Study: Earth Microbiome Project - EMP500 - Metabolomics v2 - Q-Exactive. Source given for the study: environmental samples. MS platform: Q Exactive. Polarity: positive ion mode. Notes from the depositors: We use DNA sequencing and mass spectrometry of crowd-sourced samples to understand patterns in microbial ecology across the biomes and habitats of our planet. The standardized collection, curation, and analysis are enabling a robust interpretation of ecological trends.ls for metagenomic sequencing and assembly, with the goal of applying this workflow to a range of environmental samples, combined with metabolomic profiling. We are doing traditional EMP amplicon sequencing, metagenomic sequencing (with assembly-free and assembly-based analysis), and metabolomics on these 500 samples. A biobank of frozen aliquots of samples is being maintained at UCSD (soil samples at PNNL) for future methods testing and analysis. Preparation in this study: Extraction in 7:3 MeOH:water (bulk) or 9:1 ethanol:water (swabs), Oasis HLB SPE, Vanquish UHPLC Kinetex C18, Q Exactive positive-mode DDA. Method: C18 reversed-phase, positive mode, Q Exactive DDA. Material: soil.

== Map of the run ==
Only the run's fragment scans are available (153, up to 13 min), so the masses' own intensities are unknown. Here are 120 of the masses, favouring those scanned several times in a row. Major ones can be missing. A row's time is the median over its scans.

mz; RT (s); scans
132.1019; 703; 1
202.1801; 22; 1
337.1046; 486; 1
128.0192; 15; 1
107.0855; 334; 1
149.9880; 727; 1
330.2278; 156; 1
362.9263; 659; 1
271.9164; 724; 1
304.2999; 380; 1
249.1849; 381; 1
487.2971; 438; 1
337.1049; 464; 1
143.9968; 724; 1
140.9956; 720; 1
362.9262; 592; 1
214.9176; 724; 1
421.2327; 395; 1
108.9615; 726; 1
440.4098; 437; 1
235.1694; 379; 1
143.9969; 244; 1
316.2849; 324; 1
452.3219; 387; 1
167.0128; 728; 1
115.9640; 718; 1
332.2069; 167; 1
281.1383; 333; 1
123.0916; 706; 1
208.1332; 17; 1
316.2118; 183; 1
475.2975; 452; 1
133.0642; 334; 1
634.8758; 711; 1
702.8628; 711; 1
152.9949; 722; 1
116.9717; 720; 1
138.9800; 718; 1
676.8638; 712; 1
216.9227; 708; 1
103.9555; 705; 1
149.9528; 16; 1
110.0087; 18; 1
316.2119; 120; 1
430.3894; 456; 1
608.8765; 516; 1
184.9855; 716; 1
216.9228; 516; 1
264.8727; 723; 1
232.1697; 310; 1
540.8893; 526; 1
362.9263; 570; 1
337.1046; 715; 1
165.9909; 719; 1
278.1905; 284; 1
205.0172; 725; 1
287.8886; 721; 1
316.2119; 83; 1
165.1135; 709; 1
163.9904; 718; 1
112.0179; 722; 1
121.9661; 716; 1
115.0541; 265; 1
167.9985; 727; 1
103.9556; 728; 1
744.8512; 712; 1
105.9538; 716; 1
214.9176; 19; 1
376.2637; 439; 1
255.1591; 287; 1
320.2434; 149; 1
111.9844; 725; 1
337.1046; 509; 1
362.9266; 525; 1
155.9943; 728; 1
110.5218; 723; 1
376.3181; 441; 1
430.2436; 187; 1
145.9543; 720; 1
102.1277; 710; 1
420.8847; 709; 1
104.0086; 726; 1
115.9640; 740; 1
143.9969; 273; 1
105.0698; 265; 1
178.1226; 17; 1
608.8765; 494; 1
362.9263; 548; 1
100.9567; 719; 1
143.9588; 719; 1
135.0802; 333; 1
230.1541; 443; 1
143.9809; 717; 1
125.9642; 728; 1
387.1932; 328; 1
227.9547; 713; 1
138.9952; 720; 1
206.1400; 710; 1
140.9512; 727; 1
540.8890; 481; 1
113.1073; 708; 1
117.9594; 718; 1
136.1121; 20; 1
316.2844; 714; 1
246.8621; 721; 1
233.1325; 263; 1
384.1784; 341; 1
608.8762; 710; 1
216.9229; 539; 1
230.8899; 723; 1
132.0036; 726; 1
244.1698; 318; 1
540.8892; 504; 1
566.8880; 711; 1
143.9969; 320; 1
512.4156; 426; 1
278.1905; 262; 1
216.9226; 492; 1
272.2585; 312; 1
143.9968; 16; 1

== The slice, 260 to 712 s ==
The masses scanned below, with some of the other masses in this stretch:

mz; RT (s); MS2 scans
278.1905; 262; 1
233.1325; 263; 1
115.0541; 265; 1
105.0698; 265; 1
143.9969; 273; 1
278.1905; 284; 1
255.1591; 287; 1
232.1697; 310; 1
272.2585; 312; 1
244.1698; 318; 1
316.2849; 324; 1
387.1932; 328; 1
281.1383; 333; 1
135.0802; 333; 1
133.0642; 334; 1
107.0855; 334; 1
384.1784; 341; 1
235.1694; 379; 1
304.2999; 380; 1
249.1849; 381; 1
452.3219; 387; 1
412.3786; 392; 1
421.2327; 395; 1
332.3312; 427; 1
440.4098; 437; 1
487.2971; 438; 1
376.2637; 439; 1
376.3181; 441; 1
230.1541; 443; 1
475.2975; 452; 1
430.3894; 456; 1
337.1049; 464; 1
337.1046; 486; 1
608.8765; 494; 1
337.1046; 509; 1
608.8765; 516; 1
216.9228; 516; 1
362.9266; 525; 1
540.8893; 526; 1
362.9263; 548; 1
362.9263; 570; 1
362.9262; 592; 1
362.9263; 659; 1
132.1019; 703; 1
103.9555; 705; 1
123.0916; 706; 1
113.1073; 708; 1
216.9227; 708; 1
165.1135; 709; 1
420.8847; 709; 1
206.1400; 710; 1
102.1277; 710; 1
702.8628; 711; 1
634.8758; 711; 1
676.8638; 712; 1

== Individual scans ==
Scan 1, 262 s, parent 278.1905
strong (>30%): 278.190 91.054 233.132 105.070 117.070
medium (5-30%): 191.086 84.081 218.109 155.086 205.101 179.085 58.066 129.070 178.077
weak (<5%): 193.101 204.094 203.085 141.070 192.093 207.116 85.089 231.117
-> Neutral formula C20H23N ([M+H]+); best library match Amitriptyline, SMILES CN(C)CCC=C1c2ccccc2CCc2ccccc21. A positional isomer or stereoisomer could give the same spectrum.
Annotated peaks:
  m/z 278.190 C20H24N+ (precursor)
  m/z 233.132 C18H17+ loss of C2H7N
  m/z 218.109 C17H14+•
  m/z 207.116 C16H15+ loss of C4H9N
  m/z 205.101 C16H13+ loss of C4H11N
  m/z 193.101 C15H13+ loss of C5H11N
  m/z 191.086 C15H11+ loss of C5H13N
  m/z 179.085 C14H11+ loss of C6H13N
  m/z 155.086 C12H11+
  m/z 141.070 C11H9+
  m/z 129.070 C10H9+
  m/z 117.070 C9H9+
  m/z 105.070 C8H9+
  m/z 91.054 C7H7+ benzyl/tropylium
  m/z 84.081 C5H10N+
  m/z 58.066 C3H8N+ dimethyliminium

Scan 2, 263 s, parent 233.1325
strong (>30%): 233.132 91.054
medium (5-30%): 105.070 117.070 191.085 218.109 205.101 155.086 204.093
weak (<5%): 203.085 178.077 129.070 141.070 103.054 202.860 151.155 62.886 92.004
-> Ion formula C18H17+; adduct and structure open. Confidence 1.00.
Annotated peaks:
  m/z 233.132 C18H17+ (precursor)
  m/z 218.109 C17H14+•
  m/z 205.101 C16H13+ loss of C2H4
  m/z 204.093 C16H12+•
  m/z 203.085 C16H11+ loss of C2H6
  m/z 191.085 C15H11+ loss of C3H6
  m/z 155.086 C12H11+ loss of C6H6
  m/z 141.070 C11H9+ loss of C7H8
  m/z 129.070 C10H9+
  m/z 117.070 C9H9+
  m/z 105.070 C8H9+
  m/z 91.054 C7H7+

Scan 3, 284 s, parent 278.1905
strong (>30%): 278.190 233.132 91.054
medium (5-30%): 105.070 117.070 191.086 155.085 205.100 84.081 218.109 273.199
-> Level 2: Amitriptyline | C20H23N | [M+H]+ | CN(C)CCC=C1c2ccccc2CCc2ccccc21.
Annotated peaks:
  m/z 278.190 C20H24N+ (precursor)
  m/z 233.132 C18H17+ loss of C2H7N
  m/z 218.109 C17H14+•
  m/z 205.100 C16H13+ loss of C4H11N
  m/z 191.086 C15H11+ loss of C5H13N
  m/z 155.085 C12H11+
  m/z 117.070 C9H9+
  m/z 105.070 C8H9+
  m/z 91.054 C7H7+ benzyl/tropylium
  m/z 84.081 C5H10N+

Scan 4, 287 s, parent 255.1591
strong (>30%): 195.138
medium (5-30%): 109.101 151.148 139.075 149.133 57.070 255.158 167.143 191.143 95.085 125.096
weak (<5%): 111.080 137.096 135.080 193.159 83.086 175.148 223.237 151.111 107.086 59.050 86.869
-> Likely formula C14H22O4 ([M+H]+, ion C14H23O4+). Confidence 0.91.
Annotated peaks:
  m/z 255.158 C14H23O4+ (precursor)
  m/z 195.138 C12H19O2+ loss of C2H4O2
  m/z 191.143 C13H19O+ loss of CH2O2 + H2O
  m/z 167.143 C11H19O+ loss of C3H4O3
  m/z 151.148 C11H19+
  m/z 149.133 C11H17+
  m/z 139.075 C8H11O2+
  m/z 137.096 C9H13O+
  m/z 135.080 C9H11O+
  m/z 125.096 C8H13O+
  m/z 111.080 C7H11O+
  m/z 109.101 C8H13+
  m/z 95.085 C7H11+
  m/z 57.070 C4H9+

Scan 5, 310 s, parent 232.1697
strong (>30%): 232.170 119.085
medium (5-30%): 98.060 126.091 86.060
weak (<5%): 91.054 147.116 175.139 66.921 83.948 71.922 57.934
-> Likely formula C15H21NO ([M+H]+, ion C15H22NO+). Confidence 0.97. Class: Benzene and substituted derivatives.
Annotated peaks:
  m/z 232.170 C15H22NO+ (precursor)
  m/z 147.116 C11H15+ loss of C4H7NO
  m/z 126.091 C7H12NO+
  m/z 119.085 C9H11+
  m/z 98.060 C5H8NO+
  m/z 91.054 C7H7+
  m/z 86.060 C4H8NO+

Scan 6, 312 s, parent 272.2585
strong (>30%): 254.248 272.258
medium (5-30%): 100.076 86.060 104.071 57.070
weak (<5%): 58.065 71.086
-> Likely formula C16H33NO2 ([M+H]+, ion C16H34NO2+). Confidence 0.80.
Annotated peaks:
  m/z 272.258 C16H34NO2+ (precursor)
  m/z 254.248 C16H32NO+ loss of H2O
  m/z 104.071 C4H10NO2+
  m/z 100.076 C5H10NO+
  m/z 86.060 C4H8NO+
  m/z 58.065 C3H8N+
  m/z 57.070 C4H9+
Candidates for C16H33NO2 [M+H]+, with the chance of each:
  0.11 CCCCCCCCCCCCN1CCOC(O)C1 (in silico)
  0.89 not listed

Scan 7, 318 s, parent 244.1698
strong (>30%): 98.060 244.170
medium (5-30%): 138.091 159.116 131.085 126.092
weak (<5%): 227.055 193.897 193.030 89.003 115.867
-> Ion formula probably C16H22NO+. Confidence 0.88.
Annotated peaks:
  m/z 244.170 C16H22NO+ (precursor)
  m/z 159.116 C12H15+ loss of C4H7NO
  m/z 138.091 C8H12NO+
  m/z 131.085 C10H11+
  m/z 126.092 C7H12NO+
  m/z 98.060 C5H8NO+

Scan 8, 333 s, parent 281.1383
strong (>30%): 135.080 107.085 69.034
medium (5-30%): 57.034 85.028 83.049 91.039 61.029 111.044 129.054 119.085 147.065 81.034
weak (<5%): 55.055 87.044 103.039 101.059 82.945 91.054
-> Ion formula C15H21O5+; adduct and structure open. Confidence 1.00.
Annotated peaks:
  m/z 147.065 C6H11O4+
  m/z 135.080 C9H11O+
  m/z 129.054 C6H9O3+
  m/z 119.085 C9H11+
  m/z 111.044 C6H7O2+
  m/z 107.085 C8H11+
  m/z 91.039 C3H7O3+
  m/z 85.028 C4H5O2+
  m/z 83.049 C5H7O+
  m/z 81.034 C5H5O+
  m/z 69.034 C4H5O+
  m/z 61.029 C2H5O2+
  m/z 57.034 C3H5O+
Candidates for C15H22O6 [M+H-H2O]+, with the chance of each:
  0.27 Cc1ccc(C2OC(CO)C(O)C(C(O)CO)O2)cc1C
  0.09 Cc1ccc(C2OCC(O)C(C(O)C(O)CO)O2)cc1C
  0.07 Cc1ccc(C2OCC(O)C(C(O)C(O)CO)O2)c(C)c1
  0.57 not listed

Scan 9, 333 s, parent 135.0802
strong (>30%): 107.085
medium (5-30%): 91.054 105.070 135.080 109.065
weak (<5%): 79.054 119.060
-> Ion formula C9H11O+; adduct and structure open. Confidence 1.00. Class: Benzene and substituted derivatives.
Annotated peaks:
  m/z 135.080 C9H11O+ (precursor)
  m/z 109.065 C7H9O+ loss of C2H2
  m/z 107.085 C8H11+ loss of CO
  m/z 105.070 C8H9+ loss of CH2O
  m/z 91.054 C7H7+ loss of C2H4O

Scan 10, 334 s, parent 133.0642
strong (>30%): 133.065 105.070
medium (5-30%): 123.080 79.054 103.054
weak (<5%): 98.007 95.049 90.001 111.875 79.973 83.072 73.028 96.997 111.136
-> Ion formula C9H9O+; adduct and structure open. Confidence 1.00.
Annotated peaks:
  m/z 133.065 C9H9O+ (precursor)
  m/z 105.070 C8H9+ loss of CO
  m/z 103.054 C8H7+ loss of CH2O
  m/z 95.049 C6H7O+ loss of C3H2
  m/z 79.054 C6H7+ loss of C3H2O

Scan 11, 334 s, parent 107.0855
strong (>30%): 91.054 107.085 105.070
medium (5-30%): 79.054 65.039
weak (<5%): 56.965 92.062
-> Ion formula C8H11+; adduct and structure open. Confidence 1.00.
Annotated peaks:
  m/z 107.085 C8H11+ (precursor)
  m/z 91.054 C7H7+ loss of CH4
  m/z 79.054 C6H7+ loss of C2H4
  m/z 65.039 C5H5+ loss of C3H6

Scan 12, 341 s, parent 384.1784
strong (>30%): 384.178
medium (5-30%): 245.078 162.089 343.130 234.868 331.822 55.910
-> Likely formula C20H27NO5 ([M+Na]+, ion C20H27NNaO5+). Confidence 0.95.
Annotated peaks:
  m/z 384.178 C20H27NNaO5+ (precursor)
  m/z 245.078 C12H14NaO4+
  m/z 162.089 C8H13NNaO+

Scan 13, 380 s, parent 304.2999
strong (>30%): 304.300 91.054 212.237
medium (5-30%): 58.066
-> Benzododecinium, CCCCCCCCCCCC[N+](C)(C)Cc1ccccc1 or a close isomer (C21H38N, [M]+). Confidence 0.97.
Annotated peaks:
  m/z 304.300 C21H38N+ (precursor)
  m/z 212.237 C14H30N+ loss of C7H8
  m/z 91.054 C7H7+
  m/z 58.066 C3H8N+

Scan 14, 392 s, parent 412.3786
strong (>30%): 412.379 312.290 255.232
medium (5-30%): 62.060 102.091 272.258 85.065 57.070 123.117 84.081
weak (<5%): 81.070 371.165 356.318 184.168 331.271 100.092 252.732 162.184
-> Likely formula C25H49NO3 ([M+H]+, ion C25H50NO3+). Confidence 0.89. Class: Fatty Acyls.
Annotated peaks:
  m/z 412.379 C25H50NO3+ (precursor)
  m/z 312.290 C19H38NO2+
  m/z 272.258 C16H34NO2+
  m/z 255.232 C16H31O2+
  m/z 123.117 C9H15+
  m/z 102.091 C5H12NO+
  m/z 85.065 C5H9O+
  m/z 84.081 C5H10N+
  m/z 81.070 C6H9+
  m/z 62.060 C2H8NO+
  m/z 57.070 C4H9+
Candidates for C25H49NO3 [M+H]+, with the chance of each:
  0.18 CCCCCCCCCCCCCC(=O)OCCN1C(C)(C)CC(O)CC1(C)C (in silico)
  0.82 not listed

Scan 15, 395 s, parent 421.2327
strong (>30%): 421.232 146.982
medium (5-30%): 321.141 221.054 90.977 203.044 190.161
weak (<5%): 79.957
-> Likely formula C18H39O7P ([M+Na]+, ion C18H39NaO7P+). Confidence 0.98. Class: Organic phosphoric acids and derivatives.
Annotated peaks:
  m/z 421.232 C18H39NaO7P+ (precursor)
  m/z 221.054 C6H15NaO5P+
  m/z 203.044 C6H13NaO4P+
  m/z 146.982 C2H5NaO4P+
Candidates for C18H39O7P [M+Na]+, with the chance of each:
  0.17 Tri(butoxyethyl)phosphate, CCCCOCCOP(=O)(OCCOCCCC)OCCOCCCC
  0.83 not listed

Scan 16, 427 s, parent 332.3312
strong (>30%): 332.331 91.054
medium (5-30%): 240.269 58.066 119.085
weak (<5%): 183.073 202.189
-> Ion formula C23H42N+; adduct and structure open. Confidence 1.00. Class: Benzene and substituted derivatives.
Annotated peaks:
  m/z 332.331 C23H42N+ (precursor)
  m/z 240.269 C16H34N+ loss of C7H8
  m/z 119.085 C9H11+
  m/z 91.054 C7H7+
  m/z 58.066 C3H8N+

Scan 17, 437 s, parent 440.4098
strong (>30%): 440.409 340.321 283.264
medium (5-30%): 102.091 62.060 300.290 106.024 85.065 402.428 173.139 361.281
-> Likely formula C27H53NO3 ([M+H]+, ion C27H54NO3+). Confidence 0.96. Class: Fatty Acyls.
Annotated peaks:
  m/z 440.409 C27H54NO3+ (precursor)
  m/z 340.321 C21H42NO2+
  m/z 300.290 C18H38NO2+
  m/z 283.264 C18H35O2+
  m/z 102.091 C5H12NO+
  m/z 85.065 C5H9O+
  m/z 62.060 C2H8NO+
Candidates for C27H53NO3 [M+H]+, with the chance of each:
  0.20 CCCCCCCCCCCCCCCC(=O)OCCN1C(C)(C)CC(O)CC1(C)C (in silico)
  0.80 not listed

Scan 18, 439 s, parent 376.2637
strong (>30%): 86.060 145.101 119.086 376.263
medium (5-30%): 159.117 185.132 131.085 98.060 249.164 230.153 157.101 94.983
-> Ion formula probably C26H34NO+. Confidence 0.58.
Annotated peaks:
  m/z 376.263 C26H34NO+ (precursor)
  m/z 249.164 C19H21+
  m/z 185.132 C14H17+
  m/z 159.117 C12H15+
  m/z 157.101 C12H13+
  m/z 145.101 C11H13+
  m/z 131.085 C10H11+
  m/z 119.086 C9H11+
  m/z 98.060 C5H8NO+
  m/z 86.060 C4H8NO+

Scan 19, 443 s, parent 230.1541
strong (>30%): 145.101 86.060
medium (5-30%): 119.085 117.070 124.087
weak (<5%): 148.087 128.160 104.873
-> Ion formula C15H20NO+; adduct and structure open. Confidence 0.99.
Annotated peaks:
  m/z 145.101 C11H13+ loss of C4H7NO
  m/z 119.085 C9H11+
  m/z 117.070 C9H9+
  m/z 86.060 C4H8NO+

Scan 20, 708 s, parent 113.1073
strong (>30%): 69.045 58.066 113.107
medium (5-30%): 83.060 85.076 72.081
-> Likely formula C6H12N2 ([M+H]+, ion C6H13N2+). Confidence 0.81.
Annotated peaks:
  m/z 113.107 C6H13N2+ (precursor)
  m/z 85.076 C4H9N2+ loss of C2H4
  m/z 83.060 C4H7N2+ loss of C2H6
  m/z 72.081 C4H10N+ loss of C2H3N
  m/z 69.045 C3H5N2+ loss of C3H8
  m/z 58.066 C3H8N+ loss of C3H5N
Candidates for C6H13N2 [M]+, with the chance of each:
  0.15 cyanomethyl-ethyl-dimethylazanium, CC[N+](C)(C)CC#N
  0.85 not listed

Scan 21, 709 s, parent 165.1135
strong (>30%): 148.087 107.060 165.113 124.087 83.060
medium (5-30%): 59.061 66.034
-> Ion formula C8H13N4+; adduct and structure open. Confidence 1.00.
Annotated peaks:
  m/z 165.113 C8H13N4+ (precursor)
  m/z 148.087 C8H10N3+ loss of NH3
  m/z 124.087 C6H10N3+ loss of C2H3N
  m/z 107.060 C6H7N2+ loss of C2H6N2
  m/z 83.060 C4H7N2+ loss of C4H6N2
  m/z 66.034 C4H4N+ loss of C4H9N3
  m/z 59.061 C2H7N2+

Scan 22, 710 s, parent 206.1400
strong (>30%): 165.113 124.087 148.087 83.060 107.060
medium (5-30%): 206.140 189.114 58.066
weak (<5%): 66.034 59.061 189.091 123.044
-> Ion formula C10H16N5+; adduct and structure open. Confidence 1.00.
Annotated peaks:
  m/z 206.140 C10H16N5+ (precursor)
  m/z 189.114 C10H13N4+ loss of NH3
  m/z 165.113 C8H13N4+ loss of C2H3N
  m/z 148.087 C8H10N3+ loss of C2H6N2
  m/z 124.087 C6H10N3+ loss of C4H6N2
  m/z 107.060 C6H7N2+ loss of C4H9N3
  m/z 83.060 C4H7N2+
  m/z 58.066 C3H8N+

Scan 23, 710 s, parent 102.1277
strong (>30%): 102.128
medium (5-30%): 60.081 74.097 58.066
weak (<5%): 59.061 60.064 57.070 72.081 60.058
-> Ion formula C6H16N+; adduct and structure open. Confidence 1.00. Class: Organonitrogen compounds.
Annotated peaks:
  m/z 102.128 C6H16N+ (precursor)
  m/z 74.097 C4H12N+ loss of C2H4
  m/z 72.081 C4H10N+ loss of C2H6
  m/z 60.081 C3H10N+ loss of C3H6
  m/z 58.066 C3H8N+ loss of C3H8
  m/z 57.070 C4H9+ loss of C2H7N

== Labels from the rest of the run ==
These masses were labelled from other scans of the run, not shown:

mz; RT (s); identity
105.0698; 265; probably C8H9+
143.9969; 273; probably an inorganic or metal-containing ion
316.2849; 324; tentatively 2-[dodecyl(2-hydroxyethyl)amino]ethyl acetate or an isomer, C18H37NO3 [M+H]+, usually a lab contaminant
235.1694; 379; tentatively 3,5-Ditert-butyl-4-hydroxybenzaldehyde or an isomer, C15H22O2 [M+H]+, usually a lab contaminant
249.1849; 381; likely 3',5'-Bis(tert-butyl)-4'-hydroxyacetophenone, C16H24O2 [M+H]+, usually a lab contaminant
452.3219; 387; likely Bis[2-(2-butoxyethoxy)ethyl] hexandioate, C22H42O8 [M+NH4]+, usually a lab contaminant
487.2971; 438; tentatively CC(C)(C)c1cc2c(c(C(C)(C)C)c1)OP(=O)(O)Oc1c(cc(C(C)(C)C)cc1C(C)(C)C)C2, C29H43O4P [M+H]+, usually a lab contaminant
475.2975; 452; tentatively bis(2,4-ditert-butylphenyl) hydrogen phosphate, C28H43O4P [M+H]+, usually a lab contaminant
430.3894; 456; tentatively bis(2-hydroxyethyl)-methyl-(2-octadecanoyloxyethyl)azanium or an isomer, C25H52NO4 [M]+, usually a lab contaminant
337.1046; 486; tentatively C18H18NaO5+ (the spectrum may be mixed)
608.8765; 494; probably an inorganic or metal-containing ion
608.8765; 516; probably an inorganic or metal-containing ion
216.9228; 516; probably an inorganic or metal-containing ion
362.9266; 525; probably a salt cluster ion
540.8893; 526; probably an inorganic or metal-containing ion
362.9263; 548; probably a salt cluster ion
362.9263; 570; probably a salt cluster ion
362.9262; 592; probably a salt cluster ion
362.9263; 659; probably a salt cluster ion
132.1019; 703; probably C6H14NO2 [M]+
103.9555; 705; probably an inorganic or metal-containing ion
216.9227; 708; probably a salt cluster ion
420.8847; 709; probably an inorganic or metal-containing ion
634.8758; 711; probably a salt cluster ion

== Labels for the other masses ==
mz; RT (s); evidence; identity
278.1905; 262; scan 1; putatively Amitriptyline, C20H23N [M+H]+
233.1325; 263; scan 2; C18H17+
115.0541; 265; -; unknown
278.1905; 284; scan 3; putatively Amitriptyline, C20H23N [M+H]+
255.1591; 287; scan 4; probably C14H22O4 [M+H]+
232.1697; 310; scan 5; probably C15H21NO [M+H]+
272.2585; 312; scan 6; probably C16H33NO2 [M+H]+
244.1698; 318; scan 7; tentatively C16H22NO+
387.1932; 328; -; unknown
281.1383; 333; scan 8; C15H21O5+
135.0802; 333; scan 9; C9H11O+
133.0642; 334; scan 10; C9H9O+
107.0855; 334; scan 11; C8H11+
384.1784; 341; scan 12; probably C20H27NO5 [M+Na]+
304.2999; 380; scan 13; Benzododecinium or an isomer, C21H38N [M]+, usually a lab contaminant
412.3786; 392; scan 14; probably C25H49NO3 [M+H]+
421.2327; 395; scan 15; probably C18H39O7P [M+Na]+
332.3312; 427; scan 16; C23H42N+
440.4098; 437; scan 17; probably C27H53NO3 [M+H]+
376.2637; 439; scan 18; tentatively C26H34NO+
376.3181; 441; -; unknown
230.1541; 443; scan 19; C15H20NO+
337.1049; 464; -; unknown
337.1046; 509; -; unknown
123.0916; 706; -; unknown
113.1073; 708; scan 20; probably C6H12N2 [M+H]+
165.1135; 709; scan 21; C8H13N4+
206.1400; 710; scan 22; C10H16N5+
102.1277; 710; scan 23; C6H16N+
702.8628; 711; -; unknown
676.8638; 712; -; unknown